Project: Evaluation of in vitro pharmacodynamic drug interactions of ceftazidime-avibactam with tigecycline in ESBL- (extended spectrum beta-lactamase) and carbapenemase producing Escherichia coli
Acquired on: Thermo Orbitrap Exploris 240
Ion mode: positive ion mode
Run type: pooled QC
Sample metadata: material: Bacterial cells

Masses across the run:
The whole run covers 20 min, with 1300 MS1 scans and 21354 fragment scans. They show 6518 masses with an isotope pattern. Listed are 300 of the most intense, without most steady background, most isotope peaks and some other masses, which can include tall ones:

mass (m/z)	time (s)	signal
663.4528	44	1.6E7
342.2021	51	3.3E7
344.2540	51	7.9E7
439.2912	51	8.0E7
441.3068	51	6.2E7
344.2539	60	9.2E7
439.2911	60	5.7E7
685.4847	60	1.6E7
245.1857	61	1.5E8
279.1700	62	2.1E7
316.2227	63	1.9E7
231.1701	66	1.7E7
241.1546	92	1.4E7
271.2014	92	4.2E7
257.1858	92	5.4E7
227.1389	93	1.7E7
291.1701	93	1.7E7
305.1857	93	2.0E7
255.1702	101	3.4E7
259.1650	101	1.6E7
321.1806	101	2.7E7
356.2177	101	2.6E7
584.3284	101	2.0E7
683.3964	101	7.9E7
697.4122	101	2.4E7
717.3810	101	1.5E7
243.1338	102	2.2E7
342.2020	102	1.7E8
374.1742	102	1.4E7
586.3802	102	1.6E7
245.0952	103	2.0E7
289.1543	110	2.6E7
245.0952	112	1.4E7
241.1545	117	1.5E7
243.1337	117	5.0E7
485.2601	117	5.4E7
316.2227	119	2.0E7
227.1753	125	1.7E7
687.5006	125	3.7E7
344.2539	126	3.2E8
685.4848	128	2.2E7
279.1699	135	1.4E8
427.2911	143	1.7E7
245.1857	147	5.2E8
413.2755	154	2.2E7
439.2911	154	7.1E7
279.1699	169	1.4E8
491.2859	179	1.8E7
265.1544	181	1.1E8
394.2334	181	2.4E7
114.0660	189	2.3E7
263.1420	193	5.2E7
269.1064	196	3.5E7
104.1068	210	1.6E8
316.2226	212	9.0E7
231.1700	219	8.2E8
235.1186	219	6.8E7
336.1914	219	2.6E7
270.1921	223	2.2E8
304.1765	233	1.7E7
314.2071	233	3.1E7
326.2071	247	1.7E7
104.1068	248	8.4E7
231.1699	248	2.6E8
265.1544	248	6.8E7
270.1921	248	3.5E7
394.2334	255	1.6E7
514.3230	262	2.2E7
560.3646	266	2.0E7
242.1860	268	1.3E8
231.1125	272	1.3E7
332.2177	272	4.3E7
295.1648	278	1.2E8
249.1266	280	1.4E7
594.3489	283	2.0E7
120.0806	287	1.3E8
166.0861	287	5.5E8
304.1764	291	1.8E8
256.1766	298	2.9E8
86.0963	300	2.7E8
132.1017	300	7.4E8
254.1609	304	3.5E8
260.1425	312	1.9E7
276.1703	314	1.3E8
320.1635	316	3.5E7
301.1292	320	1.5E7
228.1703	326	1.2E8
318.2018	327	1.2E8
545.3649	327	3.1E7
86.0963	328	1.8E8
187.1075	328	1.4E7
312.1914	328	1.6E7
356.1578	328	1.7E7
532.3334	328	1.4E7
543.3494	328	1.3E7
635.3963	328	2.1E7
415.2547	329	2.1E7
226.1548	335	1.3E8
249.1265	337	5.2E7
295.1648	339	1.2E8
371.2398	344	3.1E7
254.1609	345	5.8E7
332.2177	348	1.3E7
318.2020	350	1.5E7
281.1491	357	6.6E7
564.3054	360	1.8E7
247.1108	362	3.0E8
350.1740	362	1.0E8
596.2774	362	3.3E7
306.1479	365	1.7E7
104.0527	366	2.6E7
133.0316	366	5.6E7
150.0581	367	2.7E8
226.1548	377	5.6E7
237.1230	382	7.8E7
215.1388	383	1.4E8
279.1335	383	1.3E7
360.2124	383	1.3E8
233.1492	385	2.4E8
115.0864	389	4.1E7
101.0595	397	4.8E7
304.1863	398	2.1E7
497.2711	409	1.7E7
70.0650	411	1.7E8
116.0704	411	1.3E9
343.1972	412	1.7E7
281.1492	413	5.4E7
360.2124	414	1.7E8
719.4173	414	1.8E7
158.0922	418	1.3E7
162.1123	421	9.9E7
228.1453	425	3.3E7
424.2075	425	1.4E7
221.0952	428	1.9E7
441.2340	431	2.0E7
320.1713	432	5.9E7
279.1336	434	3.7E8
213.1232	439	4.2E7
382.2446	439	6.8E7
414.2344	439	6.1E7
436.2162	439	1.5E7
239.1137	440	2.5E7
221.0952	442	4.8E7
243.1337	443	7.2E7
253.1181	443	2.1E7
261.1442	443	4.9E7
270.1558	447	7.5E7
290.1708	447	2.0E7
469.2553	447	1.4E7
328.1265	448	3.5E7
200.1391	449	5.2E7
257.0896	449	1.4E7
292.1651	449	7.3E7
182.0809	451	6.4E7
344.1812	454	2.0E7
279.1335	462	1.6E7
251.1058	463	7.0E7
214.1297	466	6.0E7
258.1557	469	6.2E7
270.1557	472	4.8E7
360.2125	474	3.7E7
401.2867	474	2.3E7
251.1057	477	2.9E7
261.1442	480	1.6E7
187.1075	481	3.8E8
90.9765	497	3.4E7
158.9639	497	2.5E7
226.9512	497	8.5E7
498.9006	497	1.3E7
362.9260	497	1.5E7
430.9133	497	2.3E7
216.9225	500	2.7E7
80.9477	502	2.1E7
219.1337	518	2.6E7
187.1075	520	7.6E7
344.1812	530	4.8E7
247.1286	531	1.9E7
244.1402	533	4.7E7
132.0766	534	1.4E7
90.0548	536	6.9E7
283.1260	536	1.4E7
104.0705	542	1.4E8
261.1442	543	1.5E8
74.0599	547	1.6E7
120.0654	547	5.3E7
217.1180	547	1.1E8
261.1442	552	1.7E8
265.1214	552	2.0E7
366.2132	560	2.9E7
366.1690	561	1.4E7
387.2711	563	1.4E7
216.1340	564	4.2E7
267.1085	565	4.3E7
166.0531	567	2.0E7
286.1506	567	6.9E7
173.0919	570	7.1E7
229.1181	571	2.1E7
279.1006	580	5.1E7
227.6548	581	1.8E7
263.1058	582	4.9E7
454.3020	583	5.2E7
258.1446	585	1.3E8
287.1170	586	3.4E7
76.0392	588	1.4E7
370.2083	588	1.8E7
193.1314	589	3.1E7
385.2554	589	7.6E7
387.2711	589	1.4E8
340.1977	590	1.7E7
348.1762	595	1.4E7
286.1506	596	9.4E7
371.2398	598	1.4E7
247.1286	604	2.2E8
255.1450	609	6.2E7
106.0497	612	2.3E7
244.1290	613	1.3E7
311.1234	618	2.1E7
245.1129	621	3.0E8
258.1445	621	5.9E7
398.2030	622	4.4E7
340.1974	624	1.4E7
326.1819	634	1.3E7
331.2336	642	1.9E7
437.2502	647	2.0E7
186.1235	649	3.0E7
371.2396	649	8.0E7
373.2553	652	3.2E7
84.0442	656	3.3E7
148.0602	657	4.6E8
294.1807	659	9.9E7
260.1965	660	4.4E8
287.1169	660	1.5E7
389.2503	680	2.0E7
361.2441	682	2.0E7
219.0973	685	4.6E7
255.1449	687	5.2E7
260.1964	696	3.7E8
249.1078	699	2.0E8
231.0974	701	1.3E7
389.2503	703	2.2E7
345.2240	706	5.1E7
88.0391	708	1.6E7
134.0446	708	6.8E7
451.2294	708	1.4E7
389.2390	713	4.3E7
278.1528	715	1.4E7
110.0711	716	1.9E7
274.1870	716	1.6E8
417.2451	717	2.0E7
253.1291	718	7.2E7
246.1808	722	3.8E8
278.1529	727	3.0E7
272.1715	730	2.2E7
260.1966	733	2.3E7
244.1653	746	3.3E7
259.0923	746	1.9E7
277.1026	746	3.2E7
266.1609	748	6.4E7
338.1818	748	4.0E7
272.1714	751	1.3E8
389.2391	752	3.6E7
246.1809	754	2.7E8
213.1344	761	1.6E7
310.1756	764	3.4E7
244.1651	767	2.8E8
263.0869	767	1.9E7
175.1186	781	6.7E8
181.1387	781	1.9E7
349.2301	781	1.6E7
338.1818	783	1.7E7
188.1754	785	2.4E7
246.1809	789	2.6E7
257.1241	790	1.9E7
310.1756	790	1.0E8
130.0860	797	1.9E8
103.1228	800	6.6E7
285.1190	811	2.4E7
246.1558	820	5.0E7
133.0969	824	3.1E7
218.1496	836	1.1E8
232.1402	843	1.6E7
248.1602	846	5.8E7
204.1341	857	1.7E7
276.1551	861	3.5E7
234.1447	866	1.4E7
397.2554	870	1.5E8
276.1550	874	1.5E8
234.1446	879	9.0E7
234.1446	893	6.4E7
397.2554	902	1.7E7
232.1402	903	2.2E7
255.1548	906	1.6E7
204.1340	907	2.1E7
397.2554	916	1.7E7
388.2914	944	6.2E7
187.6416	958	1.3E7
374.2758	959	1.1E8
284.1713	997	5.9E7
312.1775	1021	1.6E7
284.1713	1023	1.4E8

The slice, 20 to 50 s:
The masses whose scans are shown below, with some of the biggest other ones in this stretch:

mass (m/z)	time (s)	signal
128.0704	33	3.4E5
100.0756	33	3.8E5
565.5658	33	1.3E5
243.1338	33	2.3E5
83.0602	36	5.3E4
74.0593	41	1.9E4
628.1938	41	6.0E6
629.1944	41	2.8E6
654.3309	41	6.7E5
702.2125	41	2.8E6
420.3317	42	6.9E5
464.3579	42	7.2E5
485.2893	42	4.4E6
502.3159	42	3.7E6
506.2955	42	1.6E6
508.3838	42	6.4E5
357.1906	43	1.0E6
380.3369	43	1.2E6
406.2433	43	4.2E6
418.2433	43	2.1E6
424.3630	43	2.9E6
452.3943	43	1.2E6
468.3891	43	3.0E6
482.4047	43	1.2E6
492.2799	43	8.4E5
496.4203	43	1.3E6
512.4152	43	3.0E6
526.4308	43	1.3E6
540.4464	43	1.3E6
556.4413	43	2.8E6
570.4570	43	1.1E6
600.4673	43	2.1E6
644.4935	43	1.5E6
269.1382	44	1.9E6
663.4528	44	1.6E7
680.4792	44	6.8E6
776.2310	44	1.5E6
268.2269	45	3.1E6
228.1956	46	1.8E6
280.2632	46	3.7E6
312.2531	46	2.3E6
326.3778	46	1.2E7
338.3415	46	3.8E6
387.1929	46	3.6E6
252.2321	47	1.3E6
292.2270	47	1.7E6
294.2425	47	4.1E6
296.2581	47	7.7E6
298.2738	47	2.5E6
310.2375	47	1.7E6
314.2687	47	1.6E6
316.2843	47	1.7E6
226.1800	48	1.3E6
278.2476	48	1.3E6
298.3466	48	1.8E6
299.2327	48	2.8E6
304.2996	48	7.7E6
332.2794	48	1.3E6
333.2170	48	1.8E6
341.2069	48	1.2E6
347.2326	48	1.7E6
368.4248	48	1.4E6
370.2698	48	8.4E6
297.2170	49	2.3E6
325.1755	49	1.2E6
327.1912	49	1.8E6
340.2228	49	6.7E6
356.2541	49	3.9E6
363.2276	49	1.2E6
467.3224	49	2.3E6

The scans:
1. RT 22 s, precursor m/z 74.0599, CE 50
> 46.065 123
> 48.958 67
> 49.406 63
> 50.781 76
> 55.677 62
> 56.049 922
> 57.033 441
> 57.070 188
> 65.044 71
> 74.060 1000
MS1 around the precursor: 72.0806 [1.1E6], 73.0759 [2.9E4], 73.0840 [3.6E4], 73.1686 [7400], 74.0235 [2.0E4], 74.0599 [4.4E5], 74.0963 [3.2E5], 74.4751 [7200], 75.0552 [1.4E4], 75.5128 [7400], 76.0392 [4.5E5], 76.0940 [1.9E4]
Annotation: Fragments: 57.033 C3H5O+, 56.049 C3H6N+, 46.065 C2H8N+. Ion C3H8NO+, likely [M+H]+ of C3H7NO; structure open. Estimated probability 0.88.
Ranked candidates for C3H7NO [M+H]+: Aminoacetone, CC(=O)CN: 39%; Propanamide, CCC(N)=O: 9%; 2-aminoprop-2-en-1-ol, C=C(N)CO: 3%; not listed: 49%

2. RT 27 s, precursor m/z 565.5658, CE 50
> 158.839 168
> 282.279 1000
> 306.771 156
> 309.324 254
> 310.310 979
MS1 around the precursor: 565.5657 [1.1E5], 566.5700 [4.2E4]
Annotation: Composition C36H73N2O2+; not identified further. Estimated probability 0.94.
Ranked candidates for C36H72N2O2 [M+H]+: N-[2-(hexadecanoylamino)ethyl]octadecanamide, CCCCCCCCCCCCCCCCCC(=O)NCCNC(=O)CCCCCCCCCCCCCCC: 37%; N-[4-(hexadecanoylamino)butyl]hexadecanamide, CCCCCCCCCCCCCCCC(=O)NCCCCNC(=O)CCCCCCCCCCCCCCC: 6%; not listed: 57%

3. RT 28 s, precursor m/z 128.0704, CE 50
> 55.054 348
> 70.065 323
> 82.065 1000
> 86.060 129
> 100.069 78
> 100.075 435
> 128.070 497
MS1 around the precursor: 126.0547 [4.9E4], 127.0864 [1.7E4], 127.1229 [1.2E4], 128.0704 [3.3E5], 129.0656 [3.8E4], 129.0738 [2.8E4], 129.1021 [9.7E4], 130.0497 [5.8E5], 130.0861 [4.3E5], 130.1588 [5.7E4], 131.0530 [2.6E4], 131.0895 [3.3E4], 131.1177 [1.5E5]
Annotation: Composition C6H10NO2+; not identified further. Estimated probability 1.00.

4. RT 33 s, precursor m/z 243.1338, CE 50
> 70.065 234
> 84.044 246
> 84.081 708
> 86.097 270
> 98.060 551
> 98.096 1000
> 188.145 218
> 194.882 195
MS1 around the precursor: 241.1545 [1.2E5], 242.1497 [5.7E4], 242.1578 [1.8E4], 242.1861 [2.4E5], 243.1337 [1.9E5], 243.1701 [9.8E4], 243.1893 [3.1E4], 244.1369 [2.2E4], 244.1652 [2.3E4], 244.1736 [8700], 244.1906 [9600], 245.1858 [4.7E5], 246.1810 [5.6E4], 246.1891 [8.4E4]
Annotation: Composition C11H19N2O4+; not identified further. Estimated probability 0.99.

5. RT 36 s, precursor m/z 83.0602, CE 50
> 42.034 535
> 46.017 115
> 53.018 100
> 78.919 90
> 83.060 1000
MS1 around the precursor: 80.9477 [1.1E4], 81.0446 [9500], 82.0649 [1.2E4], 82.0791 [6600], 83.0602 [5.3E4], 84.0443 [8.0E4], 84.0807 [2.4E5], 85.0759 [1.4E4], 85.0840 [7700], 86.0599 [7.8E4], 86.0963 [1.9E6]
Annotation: Composition C4H7N2+; not identified further. Estimated probability 1.00.

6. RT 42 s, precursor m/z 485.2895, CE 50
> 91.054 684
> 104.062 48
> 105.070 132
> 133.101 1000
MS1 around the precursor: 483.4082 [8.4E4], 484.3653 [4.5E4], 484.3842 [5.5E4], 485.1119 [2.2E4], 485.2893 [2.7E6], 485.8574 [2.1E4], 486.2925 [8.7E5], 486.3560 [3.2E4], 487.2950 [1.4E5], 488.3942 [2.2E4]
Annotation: [M+H]+ of C29H40O6, probably CCCc1ccc(C2OC(C(O)CO)C3OC(c4ccc(CCC)cc4)OC(CCC)C3O2)cc1. Estimated probability 0.87. Likely class: Benzene and substituted derivatives.
Ranked candidates for C29H40O6 [M+H]+: CCCc1ccc(C2OC(C(O)CO)C3OC(c4ccc(CCC)cc4)OC(CCC)C3O2)cc1: 87%; not listed: 13%

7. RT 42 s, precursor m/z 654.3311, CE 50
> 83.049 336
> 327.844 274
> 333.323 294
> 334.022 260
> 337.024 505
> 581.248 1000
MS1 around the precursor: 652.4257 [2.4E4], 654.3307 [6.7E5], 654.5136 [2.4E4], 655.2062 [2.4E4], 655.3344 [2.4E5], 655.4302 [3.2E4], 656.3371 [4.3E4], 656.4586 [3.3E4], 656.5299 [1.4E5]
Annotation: Best ion formula, uncertain: C33H54NO8P2+. A better scan would help confirm this.

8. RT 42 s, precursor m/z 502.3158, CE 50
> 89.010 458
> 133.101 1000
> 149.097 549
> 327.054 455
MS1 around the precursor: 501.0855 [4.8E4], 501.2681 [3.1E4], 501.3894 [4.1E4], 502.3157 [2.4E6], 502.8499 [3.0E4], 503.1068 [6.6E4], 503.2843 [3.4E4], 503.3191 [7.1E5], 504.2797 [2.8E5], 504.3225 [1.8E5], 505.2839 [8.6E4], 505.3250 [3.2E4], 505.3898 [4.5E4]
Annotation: Appears at about the same time as scan 6, and together they fit one molecule, C29H40O6, as [M+H]+ there and [M+NH4]+ here. The ion is then C29H44NO6+.

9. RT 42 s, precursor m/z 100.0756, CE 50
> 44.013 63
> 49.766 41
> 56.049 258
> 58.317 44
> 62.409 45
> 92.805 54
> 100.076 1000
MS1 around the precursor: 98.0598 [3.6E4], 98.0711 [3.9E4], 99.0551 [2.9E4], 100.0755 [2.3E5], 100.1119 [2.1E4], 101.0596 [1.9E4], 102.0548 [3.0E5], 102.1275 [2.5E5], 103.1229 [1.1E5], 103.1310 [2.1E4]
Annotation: Composition C5H10NO+; not identified further. Estimated probability 1.00.

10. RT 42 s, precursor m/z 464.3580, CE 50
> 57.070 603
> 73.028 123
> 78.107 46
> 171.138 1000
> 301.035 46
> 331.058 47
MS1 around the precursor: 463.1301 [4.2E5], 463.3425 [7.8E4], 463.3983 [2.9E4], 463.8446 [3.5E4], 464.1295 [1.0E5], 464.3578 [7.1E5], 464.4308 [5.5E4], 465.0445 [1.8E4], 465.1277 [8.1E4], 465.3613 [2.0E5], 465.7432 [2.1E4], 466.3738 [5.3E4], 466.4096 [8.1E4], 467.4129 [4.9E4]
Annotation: Fragment formulas: 171.138 C10H19O2+, 73.028 C3H5O2+, 57.070 C4H9+. Best structure, with high confidence: Tetraethylene glycol di(2-ethylhexanoate), CCCCC(CC)C(=O)OCCOCCOCCOCCOC(=O)C(CC)CCCC (C24H46O7, [M+NH4]+). Estimated probability 0.91. Likely class: Fatty Acyls.
Ranked candidates for C24H46O7 [M+NH4]+: Tetraethylene glycol di(2-ethylhexanoate), CCCCC(CC)C(=O)OCCOCCOCCOCCOC(=O)C(CC)CCCC: 91%; not listed: 9%

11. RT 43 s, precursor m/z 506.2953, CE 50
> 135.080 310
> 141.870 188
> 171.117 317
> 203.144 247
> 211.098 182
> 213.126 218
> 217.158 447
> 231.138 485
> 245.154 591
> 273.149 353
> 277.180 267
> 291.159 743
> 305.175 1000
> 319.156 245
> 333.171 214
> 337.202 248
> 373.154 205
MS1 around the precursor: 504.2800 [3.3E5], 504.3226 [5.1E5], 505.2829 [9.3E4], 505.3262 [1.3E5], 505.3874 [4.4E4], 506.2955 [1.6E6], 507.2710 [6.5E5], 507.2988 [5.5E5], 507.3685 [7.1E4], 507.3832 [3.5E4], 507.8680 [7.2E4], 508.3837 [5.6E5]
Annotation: Low-mass fragments fit 171.117 C13H15+, 135.080 C9H11O+.

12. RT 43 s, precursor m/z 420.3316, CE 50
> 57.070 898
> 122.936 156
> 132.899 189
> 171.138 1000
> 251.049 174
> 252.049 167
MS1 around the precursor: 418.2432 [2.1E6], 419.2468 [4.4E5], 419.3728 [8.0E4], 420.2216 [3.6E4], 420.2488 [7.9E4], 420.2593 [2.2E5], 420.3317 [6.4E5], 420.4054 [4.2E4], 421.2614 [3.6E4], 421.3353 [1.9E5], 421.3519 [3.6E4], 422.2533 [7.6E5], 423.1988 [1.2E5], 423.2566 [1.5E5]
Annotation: Assigned product ions: 171.138 C10H19O2+, 57.070 C4H9+. Best ion formula, uncertain: C22H46NO6+. Estimated probability 0.78.
Ranked candidates for C22H42O6 [M+NH4]+: Triethylene glycol bis(2-ethylhexanoate), CCCCC(CC)C(=O)OCCOCCOCCOC(=O)C(CC)CCCC: 20%; not listed: 80%

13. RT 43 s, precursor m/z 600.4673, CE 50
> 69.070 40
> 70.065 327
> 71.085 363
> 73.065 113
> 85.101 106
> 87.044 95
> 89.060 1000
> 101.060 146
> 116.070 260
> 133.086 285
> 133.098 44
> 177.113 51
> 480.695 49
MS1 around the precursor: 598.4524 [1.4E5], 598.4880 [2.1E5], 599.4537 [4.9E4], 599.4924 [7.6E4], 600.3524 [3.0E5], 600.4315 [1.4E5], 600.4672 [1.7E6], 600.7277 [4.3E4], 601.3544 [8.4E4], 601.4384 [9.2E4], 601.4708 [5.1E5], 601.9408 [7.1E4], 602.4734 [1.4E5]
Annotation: Composition C30H66NO10+; not identified further. Estimated probability 1.00. Likely class: Organooxygen compounds.

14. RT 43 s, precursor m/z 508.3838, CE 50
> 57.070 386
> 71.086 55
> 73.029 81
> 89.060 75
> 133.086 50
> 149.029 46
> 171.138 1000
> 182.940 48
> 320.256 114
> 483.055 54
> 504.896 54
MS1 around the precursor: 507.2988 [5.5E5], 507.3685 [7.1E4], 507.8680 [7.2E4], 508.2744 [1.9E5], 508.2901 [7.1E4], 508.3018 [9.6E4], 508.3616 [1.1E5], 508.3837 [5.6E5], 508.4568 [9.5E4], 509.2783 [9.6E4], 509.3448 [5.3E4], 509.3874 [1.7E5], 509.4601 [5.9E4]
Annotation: Ion C26H54NO8+, likely [M+NH4]+ of C26H50O8; structure open. Estimated probability 0.96.
Ranked candidates for C26H50O8 [M+NH4]+: CCCCC(CC)C(=O)OCCOCCOCCOCCOCCOC(=O)C(CC)CCCC: 46%; CCCCCCCC(=O)OCCOCCOCCOCCOCCOC(=O)C(CC)CCCC: 3%; not listed: 51%

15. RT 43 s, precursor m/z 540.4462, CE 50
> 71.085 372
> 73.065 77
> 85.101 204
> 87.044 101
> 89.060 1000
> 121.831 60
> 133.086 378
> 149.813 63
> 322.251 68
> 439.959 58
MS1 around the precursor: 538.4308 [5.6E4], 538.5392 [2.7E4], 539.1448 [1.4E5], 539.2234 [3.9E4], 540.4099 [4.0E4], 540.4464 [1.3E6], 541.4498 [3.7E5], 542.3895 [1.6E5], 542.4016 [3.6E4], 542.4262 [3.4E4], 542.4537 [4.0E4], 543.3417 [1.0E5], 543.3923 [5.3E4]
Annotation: Ion C28H62NO8+, likely [M+NH4]+ of C28H58O8; structure open. Estimated probability 0.94. Likely class: Organooxygen compounds.
Ranked candidates for C28H58O8 [M+NH4]+: CCCCCCCCCCCCCCOCCOCCOCCOCCOCCOCCOCCO: 53%; not listed: 47%

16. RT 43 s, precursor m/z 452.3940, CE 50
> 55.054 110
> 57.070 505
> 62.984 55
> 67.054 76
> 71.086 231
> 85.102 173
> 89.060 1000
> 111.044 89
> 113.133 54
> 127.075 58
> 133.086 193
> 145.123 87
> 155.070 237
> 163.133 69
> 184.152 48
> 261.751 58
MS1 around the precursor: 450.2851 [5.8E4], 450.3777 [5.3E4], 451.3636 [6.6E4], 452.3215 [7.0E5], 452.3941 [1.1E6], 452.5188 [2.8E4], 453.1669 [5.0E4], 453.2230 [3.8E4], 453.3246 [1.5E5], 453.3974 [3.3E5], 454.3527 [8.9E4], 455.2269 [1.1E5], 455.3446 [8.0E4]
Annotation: Peaks explained: 155.070 C8H11O3+, 71.086 C5H11+, 57.070 C4H9+. Ion C24H54NO6+, likely [M+NH4]+ of C24H50O6; structure open. Estimated probability 0.94. Likely class: Organooxygen compounds.
Ranked candidates for C24H50O6 [M+NH4]+: CCCCCCCCCCCCCCOCCOCCOCCOCCOCCO: 46%; not listed: 54%

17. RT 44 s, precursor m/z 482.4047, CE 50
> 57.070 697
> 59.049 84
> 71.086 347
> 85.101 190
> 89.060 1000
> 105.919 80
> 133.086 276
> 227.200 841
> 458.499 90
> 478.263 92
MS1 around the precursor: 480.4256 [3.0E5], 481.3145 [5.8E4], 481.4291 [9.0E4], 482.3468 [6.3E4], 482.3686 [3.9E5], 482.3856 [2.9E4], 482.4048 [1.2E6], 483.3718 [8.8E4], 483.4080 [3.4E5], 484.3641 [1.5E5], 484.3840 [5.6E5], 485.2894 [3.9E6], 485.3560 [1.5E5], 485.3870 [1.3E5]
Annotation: Ion C25H56NO7+, likely [M+NH4]+ of C25H52O7; structure open. Estimated probability 0.95.
Ranked candidates for C25H52O7 [M+NH4]+: CCCCCCCCCCCCCOCCOCCOCCOCCOCCOCCO: 46%; CC(C)CCCCCCCCCCOCCOCCOCCOCCOCCOCCO: 4%; not listed: 50%

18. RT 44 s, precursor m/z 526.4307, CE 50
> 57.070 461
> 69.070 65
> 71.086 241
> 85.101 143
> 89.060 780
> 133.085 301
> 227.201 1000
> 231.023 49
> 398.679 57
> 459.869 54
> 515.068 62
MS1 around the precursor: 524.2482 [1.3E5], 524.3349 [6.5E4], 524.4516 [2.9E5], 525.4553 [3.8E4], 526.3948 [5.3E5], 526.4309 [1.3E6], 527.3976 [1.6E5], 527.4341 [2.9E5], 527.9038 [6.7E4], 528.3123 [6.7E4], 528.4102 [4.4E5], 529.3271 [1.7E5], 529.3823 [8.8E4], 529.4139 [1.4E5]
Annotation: Assigned ions: 227.201 C14H27O2+, 85.101 C6H13+, 71.086 C5H11+, 57.070 C4H9+. Ion C27H60NO8+, likely [M+NH4]+ of C27H56O8; structure open. Estimated probability 0.95. Likely class: Organooxygen compounds.
Ranked candidates for C27H56O8 [M+NH4]+: CCCCCCCCCCCCCOCCOCCOCCOCCOCCOCCOCCO: 45%; CC(C)CCCCCCCCCCOCCOCCOCCOCCOCCOCCOCCO: 8%; CCCCCCCCCCCOCCOCCOCCOCCOCCOCCOCCOCC (in silico): 4%; CCCCCCCCCCCCOCC(C)OCCOCCOCCOCCOCCOCCO: 3%; not listed: 40%

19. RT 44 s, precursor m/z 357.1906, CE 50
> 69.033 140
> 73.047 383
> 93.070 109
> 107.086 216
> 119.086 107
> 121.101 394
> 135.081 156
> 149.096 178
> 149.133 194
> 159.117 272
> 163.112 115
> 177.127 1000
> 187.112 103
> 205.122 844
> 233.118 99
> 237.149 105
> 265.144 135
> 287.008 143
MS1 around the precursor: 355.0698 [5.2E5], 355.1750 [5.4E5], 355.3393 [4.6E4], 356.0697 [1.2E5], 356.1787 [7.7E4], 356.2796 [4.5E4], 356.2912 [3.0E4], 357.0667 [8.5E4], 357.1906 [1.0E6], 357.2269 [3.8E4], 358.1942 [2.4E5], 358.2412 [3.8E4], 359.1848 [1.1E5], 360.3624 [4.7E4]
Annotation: Assigned product ions: 205.122 C13H17O2+, 177.127 C12H17O+, 159.117 C12H15+, 149.133 C11H17+, 121.101 C9H13+, 107.086 C8H11+. Ion C18H29O7+, likely [M+H]+ of C18H28O7; structure open. Estimated probability 0.93.

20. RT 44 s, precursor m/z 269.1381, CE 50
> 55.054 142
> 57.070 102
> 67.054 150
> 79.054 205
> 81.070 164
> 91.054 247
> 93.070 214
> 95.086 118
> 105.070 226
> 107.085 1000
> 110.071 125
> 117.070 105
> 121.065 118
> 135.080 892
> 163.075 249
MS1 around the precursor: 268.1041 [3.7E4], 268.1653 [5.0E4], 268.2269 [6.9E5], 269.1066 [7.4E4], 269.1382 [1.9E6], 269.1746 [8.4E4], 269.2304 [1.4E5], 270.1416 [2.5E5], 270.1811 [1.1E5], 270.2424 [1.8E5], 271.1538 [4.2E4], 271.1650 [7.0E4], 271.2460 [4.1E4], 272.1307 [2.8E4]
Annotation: Assigned ions: 163.075 C10H11O2+, 135.080 C9H11O+, 107.085 C8H11+, 91.054 C7H7+. Ion C14H21O5+, likely [M+H]+ of C14H20O5; structure open. Estimated probability 0.86.

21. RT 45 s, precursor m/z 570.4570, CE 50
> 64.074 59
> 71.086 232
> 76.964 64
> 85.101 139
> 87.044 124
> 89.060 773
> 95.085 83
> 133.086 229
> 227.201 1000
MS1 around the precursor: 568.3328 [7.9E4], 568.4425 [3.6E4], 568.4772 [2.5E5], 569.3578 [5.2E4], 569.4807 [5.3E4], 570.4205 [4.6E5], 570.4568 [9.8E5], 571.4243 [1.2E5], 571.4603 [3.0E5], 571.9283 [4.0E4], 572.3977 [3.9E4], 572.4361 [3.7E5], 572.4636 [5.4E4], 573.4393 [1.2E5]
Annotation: Peaks explained: 227.201 C14H27O2+, 89.060 C4H9O2+. Ion C29H64NO9+, likely [M+NH4]+ of C29H60O9; structure open. Estimated probability 0.93.
Ranked candidates for C29H60O9 [M+NH4]+: CCCCCCCCCCCCCOCCOCCOCCOCCOCCOCCOCCOCCO: 26%; CC(C)CCCCCCCCCCOCCOCCOCCOCCOCCOCCOCCOCCO: 6%; CCCCCCCCCCOCCOCCOCCOCCOCCOCCOCCOCCOC(C)C: 5%; CCCCCCCCCCCOCCOCCOCCOCCOCCOCCOCCOCCOCC (in silico): 3%; not listed: 60%

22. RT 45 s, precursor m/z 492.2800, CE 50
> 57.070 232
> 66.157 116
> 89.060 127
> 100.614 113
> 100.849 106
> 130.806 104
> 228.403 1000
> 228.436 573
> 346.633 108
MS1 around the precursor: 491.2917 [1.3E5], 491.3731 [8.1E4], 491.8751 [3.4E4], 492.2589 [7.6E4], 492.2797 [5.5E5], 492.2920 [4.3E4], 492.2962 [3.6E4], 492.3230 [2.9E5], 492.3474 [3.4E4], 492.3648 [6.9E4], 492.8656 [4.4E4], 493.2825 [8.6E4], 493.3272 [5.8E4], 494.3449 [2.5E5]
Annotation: Best ion formula, uncertain: C22H39N5NaO6+. Another ion of the same compound would help confirm this. Much of the strong signal is not assigned to this ion. The spectrum may be mixed.

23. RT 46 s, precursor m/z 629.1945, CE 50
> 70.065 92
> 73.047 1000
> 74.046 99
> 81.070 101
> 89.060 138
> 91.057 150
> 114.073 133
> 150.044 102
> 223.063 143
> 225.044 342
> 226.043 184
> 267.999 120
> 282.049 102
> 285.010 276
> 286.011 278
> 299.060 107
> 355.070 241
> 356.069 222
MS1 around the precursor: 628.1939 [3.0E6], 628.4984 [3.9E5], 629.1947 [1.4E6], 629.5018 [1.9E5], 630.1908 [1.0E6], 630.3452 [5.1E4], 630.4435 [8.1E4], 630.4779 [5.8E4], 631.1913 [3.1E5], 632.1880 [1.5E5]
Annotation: Likely siloxane background ion. Estimated probability 0.95.

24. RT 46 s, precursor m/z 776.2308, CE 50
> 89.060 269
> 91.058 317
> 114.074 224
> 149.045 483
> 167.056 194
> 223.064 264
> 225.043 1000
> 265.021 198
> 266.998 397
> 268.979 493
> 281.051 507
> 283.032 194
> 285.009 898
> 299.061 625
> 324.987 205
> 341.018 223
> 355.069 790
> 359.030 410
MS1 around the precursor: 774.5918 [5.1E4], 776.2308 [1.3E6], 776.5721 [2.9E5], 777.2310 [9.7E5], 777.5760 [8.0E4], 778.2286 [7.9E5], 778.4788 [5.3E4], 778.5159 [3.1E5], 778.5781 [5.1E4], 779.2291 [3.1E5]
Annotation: Low-mass fragments fit 167.056 C6H7N4O2+, 89.060 C4H9O2+.

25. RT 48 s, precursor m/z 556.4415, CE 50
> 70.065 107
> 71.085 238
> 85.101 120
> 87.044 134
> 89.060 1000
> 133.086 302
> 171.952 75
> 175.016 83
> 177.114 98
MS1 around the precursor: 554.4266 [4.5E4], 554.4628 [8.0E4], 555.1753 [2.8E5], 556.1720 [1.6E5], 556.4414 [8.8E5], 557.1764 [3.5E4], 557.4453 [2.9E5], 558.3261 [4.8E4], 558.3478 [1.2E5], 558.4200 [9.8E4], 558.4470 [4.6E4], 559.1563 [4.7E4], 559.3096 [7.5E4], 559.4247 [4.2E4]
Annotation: Fragments: 133.086 C6H13O3+, 89.060 C4H9O2+. [M+NH4]+ of C28H58O9; probably Octaethylene glycol monododecyl ether, CCCCCCCCCCCCOCCOCCOCCOCCOCCOCCOCCOCCO or a near isomer. Estimated probability 0.72. Likely class: Organooxygen compounds.

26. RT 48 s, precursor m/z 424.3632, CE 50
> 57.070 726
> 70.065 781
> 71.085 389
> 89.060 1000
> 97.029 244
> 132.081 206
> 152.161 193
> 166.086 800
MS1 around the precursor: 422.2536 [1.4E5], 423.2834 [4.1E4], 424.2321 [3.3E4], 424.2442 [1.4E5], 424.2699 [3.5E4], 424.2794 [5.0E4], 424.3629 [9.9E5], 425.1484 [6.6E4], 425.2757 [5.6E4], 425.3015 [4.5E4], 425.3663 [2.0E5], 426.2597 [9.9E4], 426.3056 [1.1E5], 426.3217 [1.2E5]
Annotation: Best ion formula, uncertain: C22H50NO6+. Estimated probability 0.81. Likely class: Organooxygen compounds. A better scan would help confirm this.

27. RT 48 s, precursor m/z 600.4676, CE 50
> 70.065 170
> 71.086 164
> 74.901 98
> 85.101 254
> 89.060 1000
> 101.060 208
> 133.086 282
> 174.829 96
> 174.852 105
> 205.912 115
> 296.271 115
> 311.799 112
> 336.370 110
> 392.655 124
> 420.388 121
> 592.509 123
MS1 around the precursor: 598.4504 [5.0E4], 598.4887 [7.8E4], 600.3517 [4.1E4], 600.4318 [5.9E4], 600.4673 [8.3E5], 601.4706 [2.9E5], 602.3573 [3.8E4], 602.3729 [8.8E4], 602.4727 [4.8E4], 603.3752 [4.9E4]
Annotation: Peaks explained: 133.086 C6H13O3+, 89.060 C4H9O2+, 85.101 C6H13+. [M+NH4]+ of C30H62O10; a weak lead is Polidocanol, CCCCCCCCCCCCOCCOCCOCCOCCOCCOCCOCCOCCOCCO or something close to it. Estimated probability 0.69. Likely class: Organooxygen compounds.

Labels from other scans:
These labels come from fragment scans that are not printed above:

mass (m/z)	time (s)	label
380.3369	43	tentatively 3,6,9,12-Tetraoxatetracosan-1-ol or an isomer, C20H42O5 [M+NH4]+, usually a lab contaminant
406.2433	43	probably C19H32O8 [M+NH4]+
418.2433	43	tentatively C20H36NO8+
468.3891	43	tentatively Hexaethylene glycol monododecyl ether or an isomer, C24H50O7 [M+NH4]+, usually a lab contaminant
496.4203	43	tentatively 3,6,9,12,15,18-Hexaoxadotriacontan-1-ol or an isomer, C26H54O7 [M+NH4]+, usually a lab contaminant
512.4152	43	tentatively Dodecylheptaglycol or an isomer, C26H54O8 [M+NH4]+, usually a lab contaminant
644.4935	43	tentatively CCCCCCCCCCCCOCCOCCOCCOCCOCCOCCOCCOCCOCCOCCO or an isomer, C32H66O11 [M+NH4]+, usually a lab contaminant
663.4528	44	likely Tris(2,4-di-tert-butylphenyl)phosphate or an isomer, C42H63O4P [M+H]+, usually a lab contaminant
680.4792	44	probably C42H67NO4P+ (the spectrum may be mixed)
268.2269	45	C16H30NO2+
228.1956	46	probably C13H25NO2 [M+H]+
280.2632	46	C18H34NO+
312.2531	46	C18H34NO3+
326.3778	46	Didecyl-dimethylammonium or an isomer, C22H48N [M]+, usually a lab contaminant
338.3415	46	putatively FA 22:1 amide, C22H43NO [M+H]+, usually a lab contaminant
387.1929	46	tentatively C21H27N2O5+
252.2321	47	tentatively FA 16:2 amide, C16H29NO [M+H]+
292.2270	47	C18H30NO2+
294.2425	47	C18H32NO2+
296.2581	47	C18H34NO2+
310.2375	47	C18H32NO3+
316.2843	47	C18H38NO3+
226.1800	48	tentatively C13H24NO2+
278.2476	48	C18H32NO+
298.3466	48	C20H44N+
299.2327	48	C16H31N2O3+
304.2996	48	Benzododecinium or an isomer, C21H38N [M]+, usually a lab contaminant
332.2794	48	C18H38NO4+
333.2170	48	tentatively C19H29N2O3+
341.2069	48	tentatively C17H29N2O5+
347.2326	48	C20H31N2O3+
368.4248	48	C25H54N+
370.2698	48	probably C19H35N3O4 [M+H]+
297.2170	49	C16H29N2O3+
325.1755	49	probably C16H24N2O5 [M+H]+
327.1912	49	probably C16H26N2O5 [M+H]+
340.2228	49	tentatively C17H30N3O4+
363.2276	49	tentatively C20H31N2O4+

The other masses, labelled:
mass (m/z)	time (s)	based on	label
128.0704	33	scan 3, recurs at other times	C6H10NO2+ (perhaps background, or a peak's tail)
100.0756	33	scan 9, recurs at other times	C5H10NO+ (perhaps background, or a peak's tail)
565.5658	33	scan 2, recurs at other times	C36H73N2O2+ (perhaps background, or a peak's tail)
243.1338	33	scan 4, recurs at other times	C11H19N2O4+ (perhaps background, or a peak's tail)
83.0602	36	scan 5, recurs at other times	C4H7N2+ (perhaps background, or a peak's tail)
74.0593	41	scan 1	probably C3H7NO [M+H]+
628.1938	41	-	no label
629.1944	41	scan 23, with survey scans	probably an isotope peak of 628.1938
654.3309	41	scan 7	tentatively C33H54NO8P2+
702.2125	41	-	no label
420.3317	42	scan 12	tentatively C22H46NO6+
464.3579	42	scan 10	Tetraethylene glycol di(2-ethylhexanoate), C24H46O7 [M+NH4]+, usually a lab contaminant
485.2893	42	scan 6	likely CCCc1ccc(C2OC(C(O)CO)C3OC(c4ccc(CCC)cc4)OC(CCC)C3O2)cc1, C29H40O6 [M+H]+
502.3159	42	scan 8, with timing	probably [M+NH4]+ of the molecule that gives 485.2893 (C29H40O6)
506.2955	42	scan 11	no label
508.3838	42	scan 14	probably C26H50O8 [M+NH4]+
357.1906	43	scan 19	probably C18H28O7 [M+H]+
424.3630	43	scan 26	tentatively C22H50NO6+, in a PEG-type series, so probably a contaminant
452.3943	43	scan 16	probably C24H50O6 [M+NH4]+
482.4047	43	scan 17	probably C25H52O7 [M+NH4]+
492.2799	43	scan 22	tentatively C22H39N5NaO6+ (the spectrum may be mixed)
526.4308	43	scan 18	probably C27H56O8 [M+NH4]+
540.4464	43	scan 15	probably C28H58O8 [M+NH4]+
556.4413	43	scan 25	likely Octaethylene glycol monododecyl ether or an isomer, C28H58O9 [M+NH4]+, usually a lab contaminant
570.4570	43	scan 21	probably C29H60O9 [M+NH4]+
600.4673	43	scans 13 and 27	tentatively Polidocanol or an isomer, C30H62O10 [M+NH4]+, usually a lab contaminant
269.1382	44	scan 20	probably C14H20O5 [M+H]+
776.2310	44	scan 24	no label
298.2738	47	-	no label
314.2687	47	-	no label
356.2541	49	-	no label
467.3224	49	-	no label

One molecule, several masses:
- At 42 s, 2 masses probably come from one molecule, likely CCCc1ccc(C2OC(C(O)CO)C3OC(c4ccc(CCC)cc4)OC(CCC)C3O2)cc1 (C29H40O6): 485.2893 [M+H]+ and 502.3159 [M+NH4]+.